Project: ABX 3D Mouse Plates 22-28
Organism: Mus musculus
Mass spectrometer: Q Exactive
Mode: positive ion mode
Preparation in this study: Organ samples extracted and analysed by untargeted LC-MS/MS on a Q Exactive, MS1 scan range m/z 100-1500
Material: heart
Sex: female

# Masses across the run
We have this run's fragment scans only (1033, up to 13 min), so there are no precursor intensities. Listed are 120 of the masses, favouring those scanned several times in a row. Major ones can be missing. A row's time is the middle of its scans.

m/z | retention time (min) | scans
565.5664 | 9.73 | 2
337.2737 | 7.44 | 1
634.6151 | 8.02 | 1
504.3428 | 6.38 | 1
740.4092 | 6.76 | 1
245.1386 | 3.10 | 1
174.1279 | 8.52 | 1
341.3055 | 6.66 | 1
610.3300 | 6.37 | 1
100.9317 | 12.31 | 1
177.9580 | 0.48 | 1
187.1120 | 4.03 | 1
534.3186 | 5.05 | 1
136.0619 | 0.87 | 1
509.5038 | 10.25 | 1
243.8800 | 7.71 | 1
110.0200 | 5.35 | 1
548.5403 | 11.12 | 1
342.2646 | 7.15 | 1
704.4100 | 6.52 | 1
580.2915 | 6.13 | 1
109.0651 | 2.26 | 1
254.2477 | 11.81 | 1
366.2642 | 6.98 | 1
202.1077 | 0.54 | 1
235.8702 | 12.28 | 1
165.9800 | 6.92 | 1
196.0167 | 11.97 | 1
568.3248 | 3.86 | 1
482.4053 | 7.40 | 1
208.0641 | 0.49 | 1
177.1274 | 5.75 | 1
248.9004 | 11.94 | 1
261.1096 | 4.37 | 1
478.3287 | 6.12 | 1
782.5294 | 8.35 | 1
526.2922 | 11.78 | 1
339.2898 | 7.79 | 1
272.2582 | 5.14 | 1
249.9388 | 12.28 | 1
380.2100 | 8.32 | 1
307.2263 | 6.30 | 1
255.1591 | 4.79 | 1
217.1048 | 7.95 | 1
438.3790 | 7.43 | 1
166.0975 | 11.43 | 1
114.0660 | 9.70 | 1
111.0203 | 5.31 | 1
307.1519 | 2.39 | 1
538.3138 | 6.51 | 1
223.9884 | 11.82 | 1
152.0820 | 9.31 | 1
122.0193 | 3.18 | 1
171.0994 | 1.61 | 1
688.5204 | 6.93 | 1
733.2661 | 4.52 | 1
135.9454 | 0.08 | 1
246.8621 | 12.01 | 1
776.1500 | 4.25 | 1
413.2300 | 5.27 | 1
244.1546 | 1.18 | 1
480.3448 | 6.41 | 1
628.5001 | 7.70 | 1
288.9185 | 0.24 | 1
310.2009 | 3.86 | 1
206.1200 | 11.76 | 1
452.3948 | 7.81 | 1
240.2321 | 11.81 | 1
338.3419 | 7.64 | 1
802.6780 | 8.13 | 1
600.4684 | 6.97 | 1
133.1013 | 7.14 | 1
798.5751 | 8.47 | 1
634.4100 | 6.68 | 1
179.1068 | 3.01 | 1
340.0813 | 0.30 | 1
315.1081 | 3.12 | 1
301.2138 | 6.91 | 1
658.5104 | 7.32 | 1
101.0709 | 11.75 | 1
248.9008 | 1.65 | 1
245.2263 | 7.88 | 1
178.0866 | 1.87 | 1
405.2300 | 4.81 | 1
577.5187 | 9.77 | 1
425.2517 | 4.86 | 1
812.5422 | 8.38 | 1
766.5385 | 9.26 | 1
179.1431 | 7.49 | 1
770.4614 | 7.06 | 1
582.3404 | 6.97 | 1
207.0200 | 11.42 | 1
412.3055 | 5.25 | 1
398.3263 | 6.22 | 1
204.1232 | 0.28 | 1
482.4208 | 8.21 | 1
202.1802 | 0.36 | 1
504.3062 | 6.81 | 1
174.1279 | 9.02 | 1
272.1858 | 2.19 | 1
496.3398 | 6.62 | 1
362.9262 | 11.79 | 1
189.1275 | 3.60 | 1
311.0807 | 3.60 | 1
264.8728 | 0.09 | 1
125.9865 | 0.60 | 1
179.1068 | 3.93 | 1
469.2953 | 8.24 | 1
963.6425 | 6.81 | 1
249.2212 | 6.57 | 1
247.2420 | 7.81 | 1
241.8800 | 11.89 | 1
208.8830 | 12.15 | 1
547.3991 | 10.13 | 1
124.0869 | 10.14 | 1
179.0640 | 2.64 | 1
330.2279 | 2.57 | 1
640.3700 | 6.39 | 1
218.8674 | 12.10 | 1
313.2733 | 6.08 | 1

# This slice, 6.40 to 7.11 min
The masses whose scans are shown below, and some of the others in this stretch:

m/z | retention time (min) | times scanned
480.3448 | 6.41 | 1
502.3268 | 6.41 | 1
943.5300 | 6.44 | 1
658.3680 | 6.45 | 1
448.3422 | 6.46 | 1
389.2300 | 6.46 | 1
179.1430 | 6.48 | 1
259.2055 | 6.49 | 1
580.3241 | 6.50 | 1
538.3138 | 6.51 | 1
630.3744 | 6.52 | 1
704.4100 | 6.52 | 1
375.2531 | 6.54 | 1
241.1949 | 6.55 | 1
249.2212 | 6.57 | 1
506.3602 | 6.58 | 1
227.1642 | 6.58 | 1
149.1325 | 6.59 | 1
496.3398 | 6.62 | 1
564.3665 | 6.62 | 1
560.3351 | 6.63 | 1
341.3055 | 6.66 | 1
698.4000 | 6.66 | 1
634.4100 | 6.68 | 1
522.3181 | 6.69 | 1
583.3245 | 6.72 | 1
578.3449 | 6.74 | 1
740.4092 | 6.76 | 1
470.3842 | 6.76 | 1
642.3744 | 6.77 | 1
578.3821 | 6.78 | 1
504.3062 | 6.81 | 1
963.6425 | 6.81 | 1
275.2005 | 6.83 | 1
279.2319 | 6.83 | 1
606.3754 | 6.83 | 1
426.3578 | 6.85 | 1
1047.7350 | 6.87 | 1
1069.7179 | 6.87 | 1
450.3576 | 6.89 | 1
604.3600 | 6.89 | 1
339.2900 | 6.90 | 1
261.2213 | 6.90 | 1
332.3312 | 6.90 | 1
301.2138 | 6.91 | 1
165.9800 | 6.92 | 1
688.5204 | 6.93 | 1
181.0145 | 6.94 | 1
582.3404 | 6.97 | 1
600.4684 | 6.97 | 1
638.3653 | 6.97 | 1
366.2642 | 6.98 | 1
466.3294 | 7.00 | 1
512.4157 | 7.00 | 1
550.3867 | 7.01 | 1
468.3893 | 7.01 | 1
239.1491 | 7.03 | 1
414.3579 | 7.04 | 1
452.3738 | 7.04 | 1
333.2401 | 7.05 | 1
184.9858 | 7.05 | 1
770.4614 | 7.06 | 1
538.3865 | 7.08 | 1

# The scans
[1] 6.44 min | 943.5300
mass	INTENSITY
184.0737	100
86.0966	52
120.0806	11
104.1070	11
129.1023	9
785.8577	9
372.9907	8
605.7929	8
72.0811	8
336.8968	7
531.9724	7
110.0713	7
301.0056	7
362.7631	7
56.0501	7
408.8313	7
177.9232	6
By mass alone: 129.1023 C6H13N2O+, 120.0806 C8H10N+, 110.0713 C5H8N3+, 104.1070 C5H14NO+, 86.0966 C5H12N+, 72.0811 C4H10N+, 56.0501 C3H6N+.

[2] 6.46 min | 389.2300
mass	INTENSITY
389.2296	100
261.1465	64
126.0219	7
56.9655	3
The ion is C21H34NaO5+. (p = 0.92).
Assigned peaks: 261.1465 C14H22NaO3+ | 389.2296 precursor

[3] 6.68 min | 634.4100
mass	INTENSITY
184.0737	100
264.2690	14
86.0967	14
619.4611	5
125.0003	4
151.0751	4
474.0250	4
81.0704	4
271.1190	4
Tentatively the lipid PC 24:2;O (C32H60NO9P, [M+H]+). (p = 0.93).
Assigned peaks: 86.0967 C5H12N+ | 125.0003 C2H6O4P+ | 151.0751 C9H11O2+ | 184.0737 C5H15NO4P+ | 264.2690 C18H34N+

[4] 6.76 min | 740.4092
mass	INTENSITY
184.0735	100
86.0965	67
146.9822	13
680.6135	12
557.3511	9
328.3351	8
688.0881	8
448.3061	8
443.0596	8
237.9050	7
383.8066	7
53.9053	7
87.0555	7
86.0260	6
By mass alone: 87.0555 C3H7N2O+, 86.0965 C5H12N+.

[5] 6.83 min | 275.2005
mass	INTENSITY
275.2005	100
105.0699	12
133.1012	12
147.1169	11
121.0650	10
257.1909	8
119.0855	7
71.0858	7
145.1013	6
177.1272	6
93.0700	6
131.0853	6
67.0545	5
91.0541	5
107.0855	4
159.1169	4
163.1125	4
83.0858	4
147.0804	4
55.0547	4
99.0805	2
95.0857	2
The ion is C18H27O2+. (p = 1.00). Likely class: Fatty Acyls.
Assigned peaks: 55.0547 C4H7+ | 67.0545 C5H7+ | 71.0858 C5H11+ | 83.0858 C6H11+ | 91.0541 C7H7+ | 93.0700 C7H9+ | 95.0857 C7H11+ | 99.0805 C6H11O+ | 105.0699 C8H9+ | 107.0855 C8H11+ | 119.0855 C9H11+ | 121.0650 C8H9O+ | 131.0853 C10H11+ | 133.1012 C10H13+ | 145.1013 C11H13+ | 147.0804 C10H11O+ | 147.1169 C11H15+ | 159.1169 C12H15+ | 163.1125 C11H15O+ | 177.1272 C12H17O+ | 257.1909 C18H25O+ | 275.2005 precursor

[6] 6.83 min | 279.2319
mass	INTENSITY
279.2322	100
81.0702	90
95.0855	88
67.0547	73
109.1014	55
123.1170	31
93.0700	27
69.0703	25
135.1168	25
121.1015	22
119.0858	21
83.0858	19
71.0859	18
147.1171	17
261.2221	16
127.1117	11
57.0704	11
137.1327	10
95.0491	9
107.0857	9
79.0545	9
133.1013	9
The ion is C18H31O2+. (p = 1.00). Likely class: Fatty Acyls.
Assigned peaks: 57.0704 C4H9+ | 67.0547 C5H7+ | 69.0703 C5H9+ | 71.0859 C5H11+ | 79.0545 C6H7+ | 81.0702 C6H9+ | 83.0858 C6H11+ | 93.0700 C7H9+ | 95.0491 C6H7O+ | 95.0855 C7H11+ | 107.0857 C8H11+ | 109.1014 C8H13+ | 119.0858 C9H11+ | 121.1015 C9H13+ | 123.1170 C9H15+ | 127.1117 C8H15O+ | 133.1013 C10H13+ | 135.1168 C10H15+ | 137.1327 C10H17+ | 147.1171 C11H15+ | 261.2221 C18H29O+ | 279.2322 precursor

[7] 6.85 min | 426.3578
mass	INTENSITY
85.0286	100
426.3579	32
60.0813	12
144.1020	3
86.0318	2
The ion is C25H48NO4+. (p = 1.00). Likely class: Fatty Acyls.
Assigned peaks: 60.0813 C3H10N+ | 85.0286 C4H5O2+ | 426.3579 precursor

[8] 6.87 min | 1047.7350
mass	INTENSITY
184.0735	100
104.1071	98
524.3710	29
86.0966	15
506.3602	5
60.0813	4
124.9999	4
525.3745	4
The ion is C52H109N2O14P2+. (p = 0.99). Likely class: Glycerophospholipids.
Assigned peaks: 60.0813 C3H10N+ | 86.0966 C5H12N+ | 104.1071 C5H14NO+ | 184.0735 C5H15NO4P+ | 506.3602 C26H53NO6P+

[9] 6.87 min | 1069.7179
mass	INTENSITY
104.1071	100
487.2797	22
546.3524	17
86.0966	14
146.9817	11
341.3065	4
The ion is C52H108N2NaO14P2+. (p = 0.99). Likely class: Glycerophospholipids.
Assigned peaks: 86.0966 C5H12N+ | 104.1071 C5H14NO+ | 146.9817 C2H5NaO4P+

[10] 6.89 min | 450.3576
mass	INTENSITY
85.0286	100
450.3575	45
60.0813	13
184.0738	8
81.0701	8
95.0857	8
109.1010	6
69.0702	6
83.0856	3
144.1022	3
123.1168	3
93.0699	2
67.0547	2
The ion is C27H48NO4+. (p = 1.00). Likely class: Fatty Acyls.
Assigned peaks: 60.0813 C3H10N+ | 69.0702 C5H9+ | 81.0701 C6H9+ | 85.0286 C4H5O2+ | 95.0857 C7H11+ | 109.1010 C8H13+ | 450.3575 precursor

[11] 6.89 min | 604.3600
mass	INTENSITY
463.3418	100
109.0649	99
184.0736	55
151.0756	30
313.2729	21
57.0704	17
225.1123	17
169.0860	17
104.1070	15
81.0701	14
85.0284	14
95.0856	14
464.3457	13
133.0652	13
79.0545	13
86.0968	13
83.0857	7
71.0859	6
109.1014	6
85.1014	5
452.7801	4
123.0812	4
Tentative composition C30H55NO9P+. (p = 0.76).
Assigned peaks: 57.0704 C4H9+ | 71.0859 C5H11+ | 79.0545 C6H7+ | 81.0701 C6H9+ | 83.0857 C6H11+ | 85.0284 C4H5O2+ | 85.1014 C6H13+ | 86.0968 C5H12N+ | 95.0856 C7H11+ | 104.1070 C5H14NO+ | 109.0649 C7H9O+ | 109.1014 C8H13+ | 123.0812 C8H11O+ | 133.0652 C9H9O+ | 151.0756 C9H11O2+ | 169.0860 C9H13O3+ | 184.0736 C5H15NO4P+ | 225.1123 C12H17O4+ | 313.2729 C19H37O3+ | 463.3418 C28H47O5+

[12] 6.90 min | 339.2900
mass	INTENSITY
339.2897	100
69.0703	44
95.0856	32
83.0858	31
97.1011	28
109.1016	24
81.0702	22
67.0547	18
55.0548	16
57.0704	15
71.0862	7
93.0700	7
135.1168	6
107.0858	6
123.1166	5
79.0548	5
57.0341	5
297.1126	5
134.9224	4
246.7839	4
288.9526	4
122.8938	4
The ion is C21H39O3+. (p = 1.00). Likely class: Glycerolipids.
Assigned peaks: 55.0548 C4H7+ | 57.0341 C3H5O+ | 57.0704 C4H9+ | 67.0547 C5H7+ | 69.0703 C5H9+ | 71.0862 C5H11+ | 79.0548 C6H7+ | 81.0702 C6H9+ | 83.0858 C6H11+ | 93.0700 C7H9+ | 95.0856 C7H11+ | 97.1011 C7H13+ | 107.0858 C8H11+ | 109.1016 C8H13+ | 123.1166 C9H15+ | 135.1168 C10H15+ | 339.2897 precursor

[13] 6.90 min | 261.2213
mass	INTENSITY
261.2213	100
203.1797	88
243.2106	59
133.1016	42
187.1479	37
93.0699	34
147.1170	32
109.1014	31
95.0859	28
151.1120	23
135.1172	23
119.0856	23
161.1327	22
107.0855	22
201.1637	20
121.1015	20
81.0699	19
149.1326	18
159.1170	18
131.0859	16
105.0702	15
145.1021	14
The ion is C18H29O+. (p = 1.00).
Assigned peaks: 81.0699 C6H9+ | 93.0699 C7H9+ | 95.0859 C7H11+ | 105.0702 C8H9+ | 107.0855 C8H11+ | 109.1014 C8H13+ | 119.0856 C9H11+ | 121.1015 C9H13+ | 131.0859 C10H11+ | 133.1016 C10H13+ | 135.1172 C10H15+ | 145.1021 C11H13+ | 147.1170 C11H15+ | 149.1326 C11H17+ | 151.1120 C10H15O+ | 159.1170 C12H15+ | 161.1327 C12H17+ | 187.1479 C14H19+ | 201.1637 C15H21+ | 203.1797 C15H23+ | 243.2106 C18H27+ | 261.2213 precursor

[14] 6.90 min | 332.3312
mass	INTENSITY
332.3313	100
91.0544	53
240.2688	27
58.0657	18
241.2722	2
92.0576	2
The ion is C23H42N+. (p = 1.00). Likely class: Benzene and substituted derivatives.
Assigned peaks: 58.0657 C3H8N+ | 91.0544 C7H7+ | 240.2688 C16H34N+ | 332.3313 precursor

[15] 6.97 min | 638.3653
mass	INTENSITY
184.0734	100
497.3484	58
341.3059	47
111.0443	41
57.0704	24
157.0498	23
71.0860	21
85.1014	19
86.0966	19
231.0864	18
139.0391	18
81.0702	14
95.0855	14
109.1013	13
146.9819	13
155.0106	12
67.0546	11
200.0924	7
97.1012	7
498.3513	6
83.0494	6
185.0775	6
The ion is C30H57NO11P+. (p = 0.94). Likely class: Glycerophospholipids.
Assigned peaks: 57.0704 C4H9+ | 67.0546 C5H7+ | 71.0860 C5H11+ | 81.0702 C6H9+ | 83.0494 C5H7O+ | 85.1014 C6H13+ | 86.0966 C5H12N+ | 95.0855 C7H11+ | 97.1012 C7H13+ | 109.1013 C8H13+ | 111.0443 C6H7O2+ | 139.0391 C7H7O3+ | 155.0106 C3H8O5P+ | 157.0498 C7H9O4+ | 184.0734 C5H15NO4P+ | 200.0924 C9H14NO4+ | 231.0864 C10H15O6+ | 341.3059 C21H41O3+ | 497.3484 C28H49O7+

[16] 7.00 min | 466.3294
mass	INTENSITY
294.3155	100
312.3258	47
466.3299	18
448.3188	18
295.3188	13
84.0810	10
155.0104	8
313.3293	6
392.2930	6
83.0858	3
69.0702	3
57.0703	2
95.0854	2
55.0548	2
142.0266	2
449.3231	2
Ion C23H49NO6P+, likely [M+H]+ of C23H48NO6P; structure open. (p = 0.97). Likely class: Glycerophospholipids.
Assigned peaks: 84.0810 C5H10N+ | 155.0104 C3H8O5P+ | 294.3155 C20H40N+ | 312.3258 C20H42NO+ | 392.2930 C20H43NO4P+ | 448.3188 C23H47NO5P+ | 466.3299 precursor
Possible structures for C23H48NO6P [M+H]+ (probability): 0.09 CCCCCCCCC=CCCCCCCCCNCCOP(=O)(O)OCC(O)CO (in silico) | 0.91 none of these

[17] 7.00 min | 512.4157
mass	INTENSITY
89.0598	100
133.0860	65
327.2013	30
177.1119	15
Ion C26H58NO8+, likely [M+NH4]+ of C26H54O8; structure open. (p = 0.96). Likely class: Organooxygen compounds.
Assigned peaks: 89.0598 C4H9O2+ | 133.0860 C6H13O3+ | 177.1119 C8H17O4+ | 327.2013 C14H31O8+

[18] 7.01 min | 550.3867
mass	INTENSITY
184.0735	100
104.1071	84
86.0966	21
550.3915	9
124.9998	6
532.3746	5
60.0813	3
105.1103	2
[M+H]+ of LPC 20:1, C28H56NO7P (rule-based lipid annotation). Double-bond position and branching are not determined.
Assigned peaks: 86.0966 C5H12N+ | 104.1071 C5H14NO+ | 124.9998 C2H6O4P+ | 184.0735 C5H15NO4P+ | 550.3915 precursor

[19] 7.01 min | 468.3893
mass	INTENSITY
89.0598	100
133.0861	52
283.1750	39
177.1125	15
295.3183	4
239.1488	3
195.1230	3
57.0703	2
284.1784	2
Ion C24H54NO7+, likely [M+NH4]+ of C24H50O7; structure open. (p = 0.90). Likely class: Organooxygen compounds.
Assigned peaks: 283.1750 C12H27O7+
Possible structures for C24H50O7 [M+NH4]+ (probability): 0.15 Hexaethylene glycol monododecyl ether, CCCCCCCCCCCCOCCOCCOCCOCCOCCOCCO | 0.05 CCCCCCCCCCC(C)OCCOCCOCCOCCOCCOCCO (in silico) | 0.04 CCCCCCCC(CCCC)OCCOCCOCCOCCOCCOCCO | 0.76 none of these

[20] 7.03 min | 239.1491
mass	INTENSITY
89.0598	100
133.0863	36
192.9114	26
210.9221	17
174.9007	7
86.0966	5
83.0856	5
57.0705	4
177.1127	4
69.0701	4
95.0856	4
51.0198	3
The ion is C10H23O6+. (p = 1.00). Likely class: Organooxygen compounds. Possibly formed in the source.
Assigned peaks: 57.0705 C4H9+ | 83.0856 C6H11+ | 89.0598 C4H9O2+ | 133.0863 C6H13O3+

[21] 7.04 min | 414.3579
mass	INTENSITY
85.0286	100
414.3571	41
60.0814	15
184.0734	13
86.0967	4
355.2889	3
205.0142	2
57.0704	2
The ion is C24H48NO4+. (p = 1.00). Likely class: Fatty Acyls.
Assigned peaks: 60.0814 C3H10N+ | 85.0286 C4H5O2+ | 86.0967 C5H12N+ | 414.3571 precursor

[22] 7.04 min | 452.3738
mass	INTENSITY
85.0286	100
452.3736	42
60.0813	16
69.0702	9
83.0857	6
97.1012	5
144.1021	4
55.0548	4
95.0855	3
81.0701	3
The ion is C27H50NO4+. (p = 1.00). Likely class: Fatty Acyls.
Assigned peaks: 60.0813 C3H10N+ | 69.0702 C5H9+ | 83.0857 C6H11+ | 85.0286 C4H5O2+ | 97.1012 C7H13+ | 144.1021 C7H14NO2+ | 452.3736 precursor

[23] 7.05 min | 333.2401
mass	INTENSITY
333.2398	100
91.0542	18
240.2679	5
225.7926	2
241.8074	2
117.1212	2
The ion is C19H34NaO3+. This ion alone may not settle the call. (p = 0.98).
Assigned peaks: 91.0542 C7H7+ | 333.2398 precursor

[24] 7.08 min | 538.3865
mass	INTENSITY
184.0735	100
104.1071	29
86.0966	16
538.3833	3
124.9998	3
Fragments are those of a lysophosphatidylcholine. Mass fits LPC 19:0, C27H56NO7P, as [M+H]+.
Assigned peaks: 86.0966 C5H12N+ | 104.1071 C5H14NO+ | 184.0735 C5H15NO4P+ | 538.3833 precursor

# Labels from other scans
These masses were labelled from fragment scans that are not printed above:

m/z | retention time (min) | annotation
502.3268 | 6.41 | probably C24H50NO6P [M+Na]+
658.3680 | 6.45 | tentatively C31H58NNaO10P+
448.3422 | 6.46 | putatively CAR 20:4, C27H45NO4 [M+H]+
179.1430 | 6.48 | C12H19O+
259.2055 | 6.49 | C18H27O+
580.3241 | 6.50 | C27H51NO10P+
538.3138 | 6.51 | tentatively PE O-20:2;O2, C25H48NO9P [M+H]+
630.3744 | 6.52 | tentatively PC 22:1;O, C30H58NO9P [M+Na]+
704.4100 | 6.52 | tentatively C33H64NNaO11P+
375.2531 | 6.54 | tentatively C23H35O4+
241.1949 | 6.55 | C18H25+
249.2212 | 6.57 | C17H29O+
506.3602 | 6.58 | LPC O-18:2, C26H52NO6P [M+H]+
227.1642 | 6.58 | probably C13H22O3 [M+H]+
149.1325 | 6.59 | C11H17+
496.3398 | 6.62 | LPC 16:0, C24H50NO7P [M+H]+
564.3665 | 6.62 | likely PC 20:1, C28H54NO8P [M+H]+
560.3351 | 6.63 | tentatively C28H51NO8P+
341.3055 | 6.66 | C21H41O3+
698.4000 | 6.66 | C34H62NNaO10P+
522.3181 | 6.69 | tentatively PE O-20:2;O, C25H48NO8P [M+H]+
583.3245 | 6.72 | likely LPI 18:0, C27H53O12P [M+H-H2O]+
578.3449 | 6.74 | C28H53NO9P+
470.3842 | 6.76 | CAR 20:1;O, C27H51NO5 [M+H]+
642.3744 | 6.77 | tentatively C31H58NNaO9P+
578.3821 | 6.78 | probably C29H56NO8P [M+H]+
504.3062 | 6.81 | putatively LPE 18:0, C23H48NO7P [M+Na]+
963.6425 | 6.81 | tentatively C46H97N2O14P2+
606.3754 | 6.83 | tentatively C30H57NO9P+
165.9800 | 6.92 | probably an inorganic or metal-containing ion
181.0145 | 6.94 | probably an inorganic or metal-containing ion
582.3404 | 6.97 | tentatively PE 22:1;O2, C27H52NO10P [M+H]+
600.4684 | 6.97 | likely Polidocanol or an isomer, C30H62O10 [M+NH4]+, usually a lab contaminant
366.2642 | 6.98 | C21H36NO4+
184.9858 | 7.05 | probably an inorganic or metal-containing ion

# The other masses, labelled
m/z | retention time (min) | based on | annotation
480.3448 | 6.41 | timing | probably [M+H]+ of the molecule that gives 502.3268 (C24H50NO6P)
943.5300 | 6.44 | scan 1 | no label
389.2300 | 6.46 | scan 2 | C21H34NaO5+
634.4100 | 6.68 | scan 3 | tentatively PC 24:2;O, C32H60NO9P [M+H]+
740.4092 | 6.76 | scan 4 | no label
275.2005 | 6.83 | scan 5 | C18H27O2+
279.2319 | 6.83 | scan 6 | C18H31O2+
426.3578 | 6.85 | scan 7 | C25H48NO4+
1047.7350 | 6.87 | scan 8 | C52H109N2O14P2+
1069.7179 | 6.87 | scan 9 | C52H108N2NaO14P2+
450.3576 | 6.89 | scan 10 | C27H48NO4+
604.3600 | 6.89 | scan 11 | tentatively C30H55NO9P+
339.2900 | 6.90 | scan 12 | C21H39O3+
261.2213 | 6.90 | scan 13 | C18H29O+
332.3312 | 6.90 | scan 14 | C23H42N+
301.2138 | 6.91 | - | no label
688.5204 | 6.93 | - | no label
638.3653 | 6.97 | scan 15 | C30H57NO11P+
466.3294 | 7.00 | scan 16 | probably C23H48NO6P [M+H]+
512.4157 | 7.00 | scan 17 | probably C26H54O8 [M+NH4]+, in a PEG-type series, so probably a contaminant
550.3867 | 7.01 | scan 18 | LPC 20:1, C28H56NO7P [M+H]+
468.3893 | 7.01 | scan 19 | probably C24H50O7 [M+NH4]+, in a PEG-type series, so probably a contaminant
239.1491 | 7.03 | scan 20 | C10H23O6+
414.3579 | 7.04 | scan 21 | C24H48NO4+
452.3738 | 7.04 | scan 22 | C27H50NO4+
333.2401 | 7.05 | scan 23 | probably C19H34NaO3+
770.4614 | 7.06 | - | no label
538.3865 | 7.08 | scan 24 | LPC 19:0, C27H56NO7P [M+H]+

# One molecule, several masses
- At 6.41 min, 2 masses probably come from one molecule, C24H50NO6P: 502.3268 [M+Na]+ and 480.3448 [M+H]+.